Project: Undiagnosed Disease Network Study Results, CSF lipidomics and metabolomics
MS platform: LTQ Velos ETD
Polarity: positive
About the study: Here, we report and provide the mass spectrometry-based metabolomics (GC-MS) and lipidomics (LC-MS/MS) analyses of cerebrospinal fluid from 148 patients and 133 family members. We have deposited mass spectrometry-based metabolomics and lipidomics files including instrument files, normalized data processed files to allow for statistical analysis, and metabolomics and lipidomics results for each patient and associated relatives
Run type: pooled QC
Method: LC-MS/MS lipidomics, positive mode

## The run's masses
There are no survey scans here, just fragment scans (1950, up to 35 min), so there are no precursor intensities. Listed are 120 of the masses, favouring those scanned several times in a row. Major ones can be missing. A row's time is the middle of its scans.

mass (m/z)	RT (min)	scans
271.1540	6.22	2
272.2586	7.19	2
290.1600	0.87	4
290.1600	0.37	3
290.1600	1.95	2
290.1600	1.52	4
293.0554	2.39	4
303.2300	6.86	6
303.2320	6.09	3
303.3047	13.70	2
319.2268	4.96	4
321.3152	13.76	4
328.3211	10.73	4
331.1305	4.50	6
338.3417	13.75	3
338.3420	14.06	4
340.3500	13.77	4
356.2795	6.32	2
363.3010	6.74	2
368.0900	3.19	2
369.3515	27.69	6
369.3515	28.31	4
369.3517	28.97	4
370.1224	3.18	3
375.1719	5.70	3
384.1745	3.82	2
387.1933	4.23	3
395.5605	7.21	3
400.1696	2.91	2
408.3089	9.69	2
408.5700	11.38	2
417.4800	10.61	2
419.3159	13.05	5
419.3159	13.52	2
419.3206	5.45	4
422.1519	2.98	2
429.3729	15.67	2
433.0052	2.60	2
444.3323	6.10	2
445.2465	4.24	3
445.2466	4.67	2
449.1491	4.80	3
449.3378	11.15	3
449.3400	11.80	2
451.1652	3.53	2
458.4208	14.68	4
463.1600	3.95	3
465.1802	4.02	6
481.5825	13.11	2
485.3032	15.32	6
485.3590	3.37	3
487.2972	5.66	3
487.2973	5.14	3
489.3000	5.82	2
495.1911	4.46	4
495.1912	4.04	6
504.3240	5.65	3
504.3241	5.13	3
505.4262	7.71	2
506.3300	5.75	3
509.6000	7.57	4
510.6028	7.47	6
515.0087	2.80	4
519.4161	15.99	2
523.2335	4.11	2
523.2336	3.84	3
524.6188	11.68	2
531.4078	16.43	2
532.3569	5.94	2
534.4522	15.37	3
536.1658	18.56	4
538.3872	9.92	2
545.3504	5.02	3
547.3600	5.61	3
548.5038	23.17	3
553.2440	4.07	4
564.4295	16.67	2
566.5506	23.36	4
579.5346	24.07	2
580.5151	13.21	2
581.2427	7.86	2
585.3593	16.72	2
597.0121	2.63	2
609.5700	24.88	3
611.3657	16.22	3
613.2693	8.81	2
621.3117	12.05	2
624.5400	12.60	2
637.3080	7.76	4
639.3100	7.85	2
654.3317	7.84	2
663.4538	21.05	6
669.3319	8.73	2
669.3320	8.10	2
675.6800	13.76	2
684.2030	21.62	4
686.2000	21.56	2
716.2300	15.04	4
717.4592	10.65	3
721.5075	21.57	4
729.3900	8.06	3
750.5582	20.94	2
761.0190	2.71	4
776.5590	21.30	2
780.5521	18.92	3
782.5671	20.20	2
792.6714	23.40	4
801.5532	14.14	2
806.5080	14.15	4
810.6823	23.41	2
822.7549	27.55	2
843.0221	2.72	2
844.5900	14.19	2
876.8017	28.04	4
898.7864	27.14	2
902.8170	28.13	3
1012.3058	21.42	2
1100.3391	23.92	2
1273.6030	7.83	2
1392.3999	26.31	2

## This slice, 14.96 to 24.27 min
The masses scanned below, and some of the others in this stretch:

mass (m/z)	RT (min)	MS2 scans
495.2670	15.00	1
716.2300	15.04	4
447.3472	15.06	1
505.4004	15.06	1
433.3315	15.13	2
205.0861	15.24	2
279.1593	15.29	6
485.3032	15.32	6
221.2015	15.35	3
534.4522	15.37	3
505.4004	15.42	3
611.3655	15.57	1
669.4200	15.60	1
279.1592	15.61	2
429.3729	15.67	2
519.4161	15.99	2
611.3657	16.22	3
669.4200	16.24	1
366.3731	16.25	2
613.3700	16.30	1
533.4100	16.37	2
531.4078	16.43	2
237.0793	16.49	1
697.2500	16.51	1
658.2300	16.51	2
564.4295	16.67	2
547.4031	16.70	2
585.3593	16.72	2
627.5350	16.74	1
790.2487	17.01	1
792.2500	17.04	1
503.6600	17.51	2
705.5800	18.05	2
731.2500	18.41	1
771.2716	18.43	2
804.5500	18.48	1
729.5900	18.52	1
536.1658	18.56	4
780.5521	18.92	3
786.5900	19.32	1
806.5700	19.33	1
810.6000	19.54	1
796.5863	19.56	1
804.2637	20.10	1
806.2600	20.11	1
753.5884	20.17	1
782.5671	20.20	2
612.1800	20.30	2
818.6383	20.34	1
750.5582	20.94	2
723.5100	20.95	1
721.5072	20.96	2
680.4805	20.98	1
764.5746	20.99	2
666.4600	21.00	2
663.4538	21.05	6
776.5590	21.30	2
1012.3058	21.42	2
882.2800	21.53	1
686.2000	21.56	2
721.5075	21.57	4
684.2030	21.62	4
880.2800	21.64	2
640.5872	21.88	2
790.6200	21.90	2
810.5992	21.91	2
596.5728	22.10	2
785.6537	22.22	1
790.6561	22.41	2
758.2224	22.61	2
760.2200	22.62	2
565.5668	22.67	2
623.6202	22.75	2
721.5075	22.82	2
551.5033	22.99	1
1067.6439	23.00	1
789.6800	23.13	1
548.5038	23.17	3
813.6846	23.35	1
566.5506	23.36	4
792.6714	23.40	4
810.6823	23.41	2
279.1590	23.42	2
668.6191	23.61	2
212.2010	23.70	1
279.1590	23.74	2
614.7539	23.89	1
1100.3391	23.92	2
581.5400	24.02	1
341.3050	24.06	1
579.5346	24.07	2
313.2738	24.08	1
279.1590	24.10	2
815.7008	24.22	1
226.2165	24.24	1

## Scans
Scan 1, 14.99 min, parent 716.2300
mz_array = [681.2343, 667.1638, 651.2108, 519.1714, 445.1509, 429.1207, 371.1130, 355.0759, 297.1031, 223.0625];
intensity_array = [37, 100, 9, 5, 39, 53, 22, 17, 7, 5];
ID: Likely siloxane background ion. A better scan would help confirm this.

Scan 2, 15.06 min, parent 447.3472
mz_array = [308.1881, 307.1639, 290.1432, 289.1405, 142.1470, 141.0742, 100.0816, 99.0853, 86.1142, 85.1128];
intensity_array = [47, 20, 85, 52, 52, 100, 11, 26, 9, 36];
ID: Ion formula probably C28H47O4+. A better scan would help confirm this. Some main peaks are unassigned, so the spectrum may be mixed.

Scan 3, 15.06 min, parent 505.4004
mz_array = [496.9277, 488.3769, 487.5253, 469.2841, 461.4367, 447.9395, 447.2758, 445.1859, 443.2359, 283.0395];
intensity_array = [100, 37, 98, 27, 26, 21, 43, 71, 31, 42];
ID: Ion formula probably C30H53N2O4+. A better scan would help confirm this. Some main peaks are unassigned, so the spectrum may be mixed.

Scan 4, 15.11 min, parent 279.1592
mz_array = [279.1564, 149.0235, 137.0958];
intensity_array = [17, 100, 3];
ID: [M+H]+ of C16H22O4; a weak lead is Dibutyl phthalate, CCCCOC(=O)c1ccccc1C(=O)OCCCC or something close to it.

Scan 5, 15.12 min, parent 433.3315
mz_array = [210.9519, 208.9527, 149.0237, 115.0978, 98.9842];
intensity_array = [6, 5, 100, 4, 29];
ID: Ion formula probably C27H45O4+.
Possible structures for C27H44O4 [M+H]+ (probability): 2-O-decyl 1-O-nonyl benzene-1,2-dicarboxylate, CCCCCCCCCCOC(=O)c1ccccc1C(=O)OCCCCCCCCC: 0.16; other: 0.84

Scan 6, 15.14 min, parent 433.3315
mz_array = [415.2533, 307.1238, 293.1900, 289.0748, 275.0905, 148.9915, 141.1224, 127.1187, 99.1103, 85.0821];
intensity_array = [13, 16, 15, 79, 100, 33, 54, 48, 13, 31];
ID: Ion formula probably C27H45O4+. A better scan would help confirm this. Some main peaks are unassigned, so the spectrum may be mixed.

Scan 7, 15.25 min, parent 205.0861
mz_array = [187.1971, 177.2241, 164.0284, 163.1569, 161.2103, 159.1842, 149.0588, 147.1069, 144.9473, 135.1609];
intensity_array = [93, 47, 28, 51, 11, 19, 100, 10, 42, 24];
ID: Ion formula probably C12H13O3+. A better scan would help confirm this. Some main peaks are unassigned, so the spectrum may be mixed.

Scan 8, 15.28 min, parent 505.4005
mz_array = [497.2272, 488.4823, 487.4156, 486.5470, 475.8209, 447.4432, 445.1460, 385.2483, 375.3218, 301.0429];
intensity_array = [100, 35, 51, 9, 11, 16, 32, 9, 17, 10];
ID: Ion formula probably C30H53N2O4+. A better scan would help confirm this. Some main peaks are unassigned, so the spectrum may be mixed.

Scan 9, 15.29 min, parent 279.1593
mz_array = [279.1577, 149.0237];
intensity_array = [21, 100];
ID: [M+H]+ of C16H22O4; a weak lead is Dibutyl phthalate, CCCCOC(=O)c1ccccc1C(=O)OCCCC or something close to it. Likely class: Benzene and substituted derivatives.

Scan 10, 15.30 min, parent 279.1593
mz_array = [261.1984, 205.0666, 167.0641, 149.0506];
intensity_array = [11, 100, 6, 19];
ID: The ion is C16H23O4+. A better scan would help confirm this. Some main peaks are unassigned, so the spectrum may be mixed.

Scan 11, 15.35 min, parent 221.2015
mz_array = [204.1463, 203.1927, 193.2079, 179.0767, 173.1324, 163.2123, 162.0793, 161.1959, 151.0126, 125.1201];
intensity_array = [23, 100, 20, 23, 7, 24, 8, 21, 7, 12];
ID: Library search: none. Formula: undetermined. Losses from the precursor: CO to 193.2079.

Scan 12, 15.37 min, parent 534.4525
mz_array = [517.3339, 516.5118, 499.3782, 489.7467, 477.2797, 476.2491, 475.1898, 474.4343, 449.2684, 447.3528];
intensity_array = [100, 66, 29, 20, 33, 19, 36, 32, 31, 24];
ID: Ion formula probably C33H60NO4+. A better scan would help confirm this.

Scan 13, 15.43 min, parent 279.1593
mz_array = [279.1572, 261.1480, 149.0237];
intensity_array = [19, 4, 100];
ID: [M+H]+ of C16H22O4; a weak lead is Dibutyl phthalate, CCCCOC(=O)c1ccccc1C(=O)OCCCC or something close to it. Likely class: Benzene and substituted derivatives.

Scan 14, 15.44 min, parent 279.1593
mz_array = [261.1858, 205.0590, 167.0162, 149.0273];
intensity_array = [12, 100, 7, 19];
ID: The ion is C16H23O4+. A better scan would help confirm this. Some main peaks are unassigned, so the spectrum may be mixed.

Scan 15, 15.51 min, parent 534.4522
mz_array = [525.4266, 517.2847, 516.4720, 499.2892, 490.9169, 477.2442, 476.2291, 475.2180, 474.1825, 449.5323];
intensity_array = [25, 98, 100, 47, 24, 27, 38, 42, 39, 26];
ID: Ion formula probably C33H60NO4+. A better scan would help confirm this. Some main peaks are unassigned, so the spectrum may be mixed.

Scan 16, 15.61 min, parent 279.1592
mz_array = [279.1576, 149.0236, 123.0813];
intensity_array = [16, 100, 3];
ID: [M+H]+ of C16H22O4; a weak lead is Dibutyl phthalate, CCCCOC(=O)c1ccccc1C(=O)OCCCC or something close to it. Likely class: Benzene and substituted derivatives.

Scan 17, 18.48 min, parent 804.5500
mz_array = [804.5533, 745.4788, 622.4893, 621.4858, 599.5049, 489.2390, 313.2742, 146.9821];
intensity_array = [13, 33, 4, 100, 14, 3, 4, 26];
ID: C44H80NNaO8P+; most likely C44H80NO8P as [M+Na]+. No structure assigned. Likely class: Glycerophospholipids.

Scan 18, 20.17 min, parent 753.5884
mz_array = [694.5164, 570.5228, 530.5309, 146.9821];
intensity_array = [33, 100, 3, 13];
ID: Fragment formulas: 694.5164 C38H74NNaO6P+, 570.5228 C36H69NNaO2+, 146.9821 C2H5NaO4P+. Lipid SM 36:1;O2 (C41H83N2O6P, [M+Na]+); chains and positions are not fixed.

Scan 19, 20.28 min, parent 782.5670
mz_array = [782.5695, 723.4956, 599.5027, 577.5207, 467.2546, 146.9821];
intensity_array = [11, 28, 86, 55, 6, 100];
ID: Fragments: 723.4956 C39H73NaO8P+, 577.5207 C37H69O4+, 146.9821 C2H5NaO4P+. Lipid PC 34:1 (C42H82NO8P, [M+Na]+); chains and positions are not fixed.

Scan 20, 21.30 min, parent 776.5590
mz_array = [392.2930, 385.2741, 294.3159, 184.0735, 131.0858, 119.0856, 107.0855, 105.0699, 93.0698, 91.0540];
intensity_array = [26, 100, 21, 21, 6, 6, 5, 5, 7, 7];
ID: Peaks explained: 392.2930 C20H43NO4P+, 385.2741 C25H37O3+. The ion is C45H79NO7P+.

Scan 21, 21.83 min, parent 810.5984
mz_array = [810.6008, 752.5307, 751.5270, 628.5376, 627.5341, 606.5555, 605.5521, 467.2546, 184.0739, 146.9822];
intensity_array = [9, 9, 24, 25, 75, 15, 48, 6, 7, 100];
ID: Assigned product ions: 751.5270 C41H77NaO8P+, 605.5521 C39H73O4+, 467.2546 C23H41NaO6P+, 146.9822 C2H5NaO4P+. The ion is C44H86NNaO8P+. Likely class: Glycerophospholipids.

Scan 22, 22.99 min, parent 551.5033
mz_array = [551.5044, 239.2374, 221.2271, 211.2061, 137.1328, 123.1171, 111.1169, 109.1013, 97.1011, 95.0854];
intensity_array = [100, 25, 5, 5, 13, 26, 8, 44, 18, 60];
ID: The ion is C35H67O4+.

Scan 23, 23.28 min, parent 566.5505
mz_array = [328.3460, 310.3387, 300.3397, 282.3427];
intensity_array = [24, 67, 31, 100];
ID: Ion formula probably C36H72NO3+. A better scan would help confirm this. Some main peaks are unassigned, so the spectrum may be mixed.

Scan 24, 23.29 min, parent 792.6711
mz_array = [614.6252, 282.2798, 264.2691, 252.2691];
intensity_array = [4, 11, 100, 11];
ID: Likely the lipid HexCer 42:2;O2 (C48H91NO8, [M+H-H2O]+).

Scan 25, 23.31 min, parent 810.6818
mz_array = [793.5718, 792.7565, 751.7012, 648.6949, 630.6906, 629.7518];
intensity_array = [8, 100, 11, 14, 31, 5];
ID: The ion is C48H92NO8+. A better scan would help confirm this. Some main peaks are unassigned, so the spectrum may be mixed.

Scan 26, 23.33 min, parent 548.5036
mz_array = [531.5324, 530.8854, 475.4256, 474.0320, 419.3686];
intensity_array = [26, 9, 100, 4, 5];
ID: Ion formula probably C35H66NO3+. A better scan would help confirm this. Some main peaks are unassigned, so the spectrum may be mixed.

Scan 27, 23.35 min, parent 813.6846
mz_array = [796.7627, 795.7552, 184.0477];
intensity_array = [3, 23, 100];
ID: Ion formula probably C47H94N2O6P+.

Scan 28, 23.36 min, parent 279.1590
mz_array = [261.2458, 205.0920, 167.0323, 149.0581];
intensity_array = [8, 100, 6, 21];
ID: The ion is C16H23O4+. A better scan would help confirm this. Some main peaks are unassigned, so the spectrum may be mixed.

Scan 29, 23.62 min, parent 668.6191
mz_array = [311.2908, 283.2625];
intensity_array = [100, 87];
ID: The ion is C41H82NO5+.

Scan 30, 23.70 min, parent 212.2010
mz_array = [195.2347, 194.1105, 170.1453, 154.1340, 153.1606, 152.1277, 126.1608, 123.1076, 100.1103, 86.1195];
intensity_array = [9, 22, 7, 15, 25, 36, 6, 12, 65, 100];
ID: Ion formula probably C13H26NO+. Some main peaks are unassigned, so the spectrum may be mixed.

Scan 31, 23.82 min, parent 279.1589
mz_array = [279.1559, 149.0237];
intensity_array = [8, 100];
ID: [M+H]+ of C16H22O4; a weak lead is Dibutyl phthalate, CCCCOC(=O)c1ccccc1C(=O)OCCCC or something close to it. Likely class: Benzene and substituted derivatives.

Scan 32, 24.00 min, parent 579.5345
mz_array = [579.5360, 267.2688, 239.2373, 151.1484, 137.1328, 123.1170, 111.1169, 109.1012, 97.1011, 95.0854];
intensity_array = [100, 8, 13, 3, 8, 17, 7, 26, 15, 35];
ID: Ion formula probably C37H71O4+.

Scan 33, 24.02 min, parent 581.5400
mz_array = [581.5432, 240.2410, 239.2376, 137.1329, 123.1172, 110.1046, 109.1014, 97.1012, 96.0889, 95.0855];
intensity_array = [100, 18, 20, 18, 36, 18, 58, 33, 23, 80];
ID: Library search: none. Candidate ion formulas, none certain: C39H69N2O+ 0.35. Fragments with one fitting formula: 137.1329 C10H17+, 123.1172 C9H15+, 109.1014 C8H13+, 97.1012 C7H13+, 95.0855 C7H11+.

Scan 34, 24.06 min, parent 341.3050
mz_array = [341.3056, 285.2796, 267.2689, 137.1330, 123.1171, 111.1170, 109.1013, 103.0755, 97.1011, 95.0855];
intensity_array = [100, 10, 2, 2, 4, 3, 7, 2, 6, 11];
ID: Fragment formulas: 285.2796 C18H37O2+, 95.0855 C7H11+. The ion is C21H41O3+.

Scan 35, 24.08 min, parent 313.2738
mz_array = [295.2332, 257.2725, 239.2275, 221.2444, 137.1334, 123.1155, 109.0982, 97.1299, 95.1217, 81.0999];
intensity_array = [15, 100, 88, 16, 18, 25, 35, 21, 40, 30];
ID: The ion is C19H37O3+. A better scan would help confirm this.

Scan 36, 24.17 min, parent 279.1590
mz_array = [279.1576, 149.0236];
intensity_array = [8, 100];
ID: C16H23O4+; most likely C16H22O4 as [M+H]+. No structure assigned. Likely class: Benzene and substituted derivatives.
Possible structures for C16H22O4 [M+H]+ (probability): Dibutyl phthalate, CCCCOC(=O)c1ccccc1C(=O)OCCCC: 0.30; Octyl hydrogen phthalate, CCCCCCCCOC(=O)c1ccccc1C(=O)O: 0.06; Diisobutyl phthalate, CC(C)COC(=O)c1ccccc1C(=O)OCC(C)C: 0.06; other: 0.58

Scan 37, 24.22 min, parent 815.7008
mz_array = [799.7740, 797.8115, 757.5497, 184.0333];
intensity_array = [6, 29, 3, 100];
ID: Ion formula probably C47H96N2O6P+. A better scan would help confirm this. Some main peaks are unassigned, so the spectrum may be mixed.

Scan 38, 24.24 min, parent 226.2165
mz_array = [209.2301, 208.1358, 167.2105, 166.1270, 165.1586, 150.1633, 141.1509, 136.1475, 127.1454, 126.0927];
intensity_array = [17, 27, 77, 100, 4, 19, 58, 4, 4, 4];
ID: Ion formula probably C14H28NO+. A better scan would help confirm this. Some main peaks are unassigned, so the spectrum may be mixed.

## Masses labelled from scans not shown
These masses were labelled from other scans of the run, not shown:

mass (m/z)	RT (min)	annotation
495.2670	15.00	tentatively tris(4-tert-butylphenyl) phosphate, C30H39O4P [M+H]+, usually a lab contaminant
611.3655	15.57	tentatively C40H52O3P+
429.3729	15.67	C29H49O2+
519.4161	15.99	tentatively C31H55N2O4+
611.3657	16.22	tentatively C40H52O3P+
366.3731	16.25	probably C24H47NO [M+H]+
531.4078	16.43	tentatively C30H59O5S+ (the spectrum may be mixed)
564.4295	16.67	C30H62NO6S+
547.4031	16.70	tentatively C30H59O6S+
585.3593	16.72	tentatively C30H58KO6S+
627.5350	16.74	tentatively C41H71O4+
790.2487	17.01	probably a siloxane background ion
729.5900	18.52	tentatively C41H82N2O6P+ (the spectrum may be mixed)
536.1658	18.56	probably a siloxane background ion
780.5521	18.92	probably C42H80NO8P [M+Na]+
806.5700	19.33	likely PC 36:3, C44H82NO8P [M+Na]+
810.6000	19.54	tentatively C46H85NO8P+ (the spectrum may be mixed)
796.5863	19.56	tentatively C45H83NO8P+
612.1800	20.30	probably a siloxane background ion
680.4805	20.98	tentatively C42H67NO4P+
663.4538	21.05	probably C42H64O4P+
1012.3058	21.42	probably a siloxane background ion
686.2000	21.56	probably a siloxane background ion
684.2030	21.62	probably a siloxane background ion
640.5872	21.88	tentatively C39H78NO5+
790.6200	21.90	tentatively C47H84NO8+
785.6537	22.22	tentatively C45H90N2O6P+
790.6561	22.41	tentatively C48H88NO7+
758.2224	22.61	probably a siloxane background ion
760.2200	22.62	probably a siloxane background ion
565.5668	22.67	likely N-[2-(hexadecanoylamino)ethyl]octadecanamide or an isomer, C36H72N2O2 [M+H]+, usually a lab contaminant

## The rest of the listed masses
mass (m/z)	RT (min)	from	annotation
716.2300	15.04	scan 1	probably a siloxane background ion
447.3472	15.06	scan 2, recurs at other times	tentatively C28H47O4+ (the spectrum may be mixed) (perhaps background, or a peak's tail)
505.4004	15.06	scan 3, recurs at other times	tentatively C30H53N2O4+ (the spectrum may be mixed) (perhaps background, or a peak's tail)
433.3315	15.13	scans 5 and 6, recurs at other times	tentatively C27H45O4+ (perhaps background, or a peak's tail)
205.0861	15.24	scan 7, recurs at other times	tentatively C12H13O3+ (the spectrum may be mixed) (perhaps background, or a peak's tail)
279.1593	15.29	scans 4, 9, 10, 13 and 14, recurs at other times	tentatively Dibutyl phthalate or an isomer, C16H22O4 [M+H]+, usually a lab contaminant (perhaps background, or a peak's tail)
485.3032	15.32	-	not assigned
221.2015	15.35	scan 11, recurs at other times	not assigned (perhaps background, or a peak's tail)
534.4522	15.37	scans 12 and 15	tentatively C33H60NO4+
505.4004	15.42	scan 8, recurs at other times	tentatively C30H53N2O4+ (the spectrum may be mixed) (perhaps background, or a peak's tail)
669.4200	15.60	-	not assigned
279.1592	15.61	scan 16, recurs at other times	tentatively Dibutyl phthalate or an isomer, C16H22O4 [M+H]+, usually a lab contaminant (perhaps background, or a peak's tail)
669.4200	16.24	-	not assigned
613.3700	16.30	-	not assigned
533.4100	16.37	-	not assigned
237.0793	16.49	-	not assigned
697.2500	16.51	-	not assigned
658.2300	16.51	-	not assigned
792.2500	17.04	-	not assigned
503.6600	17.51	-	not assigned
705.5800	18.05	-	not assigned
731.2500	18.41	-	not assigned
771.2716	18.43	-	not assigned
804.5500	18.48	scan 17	probably C44H80NO8P [M+Na]+
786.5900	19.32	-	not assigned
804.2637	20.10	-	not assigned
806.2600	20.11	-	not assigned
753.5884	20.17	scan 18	SM 36:1;O2, C41H83N2O6P [M+Na]+
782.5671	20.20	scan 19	PC 34:1, C42H82NO8P [M+Na]+
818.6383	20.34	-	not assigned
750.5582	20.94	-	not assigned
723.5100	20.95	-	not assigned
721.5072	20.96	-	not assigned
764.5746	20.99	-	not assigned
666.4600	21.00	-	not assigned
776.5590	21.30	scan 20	C45H79NO7P+
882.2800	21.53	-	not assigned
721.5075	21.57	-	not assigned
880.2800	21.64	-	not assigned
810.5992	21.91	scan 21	C44H86NNaO8P+
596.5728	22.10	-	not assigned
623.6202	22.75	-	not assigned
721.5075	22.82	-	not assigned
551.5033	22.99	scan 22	C35H67O4+
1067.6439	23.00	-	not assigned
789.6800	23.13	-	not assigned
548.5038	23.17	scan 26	tentatively C35H66NO3+ (the spectrum may be mixed)
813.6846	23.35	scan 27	tentatively C47H94N2O6P+
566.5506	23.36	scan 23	tentatively C36H72NO3+ (the spectrum may be mixed)
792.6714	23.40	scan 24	likely HexCer 42:2;O2, C48H91NO8 [M+H-H2O]+
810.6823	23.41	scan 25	probably C48H92NO8+ (the spectrum may be mixed)
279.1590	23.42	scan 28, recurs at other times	probably C16H23O4+ (the spectrum may be mixed) (perhaps background, or a peak's tail)
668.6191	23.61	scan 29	probably C41H82NO5+
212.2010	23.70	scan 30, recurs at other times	tentatively C13H26NO+ (the spectrum may be mixed) (perhaps background, or a peak's tail)
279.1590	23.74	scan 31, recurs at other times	tentatively Dibutyl phthalate or an isomer, C16H22O4 [M+H]+, usually a lab contaminant (perhaps background, or a peak's tail)
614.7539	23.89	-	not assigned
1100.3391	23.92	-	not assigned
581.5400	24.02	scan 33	not assigned
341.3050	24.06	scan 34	C21H41O3+
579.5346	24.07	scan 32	tentatively C37H71O4+
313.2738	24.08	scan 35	probably C19H37O3+
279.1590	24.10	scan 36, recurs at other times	probably C16H22O4 [M+H]+ (perhaps background, or a peak's tail)
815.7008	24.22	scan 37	tentatively C47H96N2O6P+ (the spectrum may be mixed)
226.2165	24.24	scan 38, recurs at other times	tentatively C14H28NO+ (the spectrum may be mixed) (perhaps background, or a peak's tail)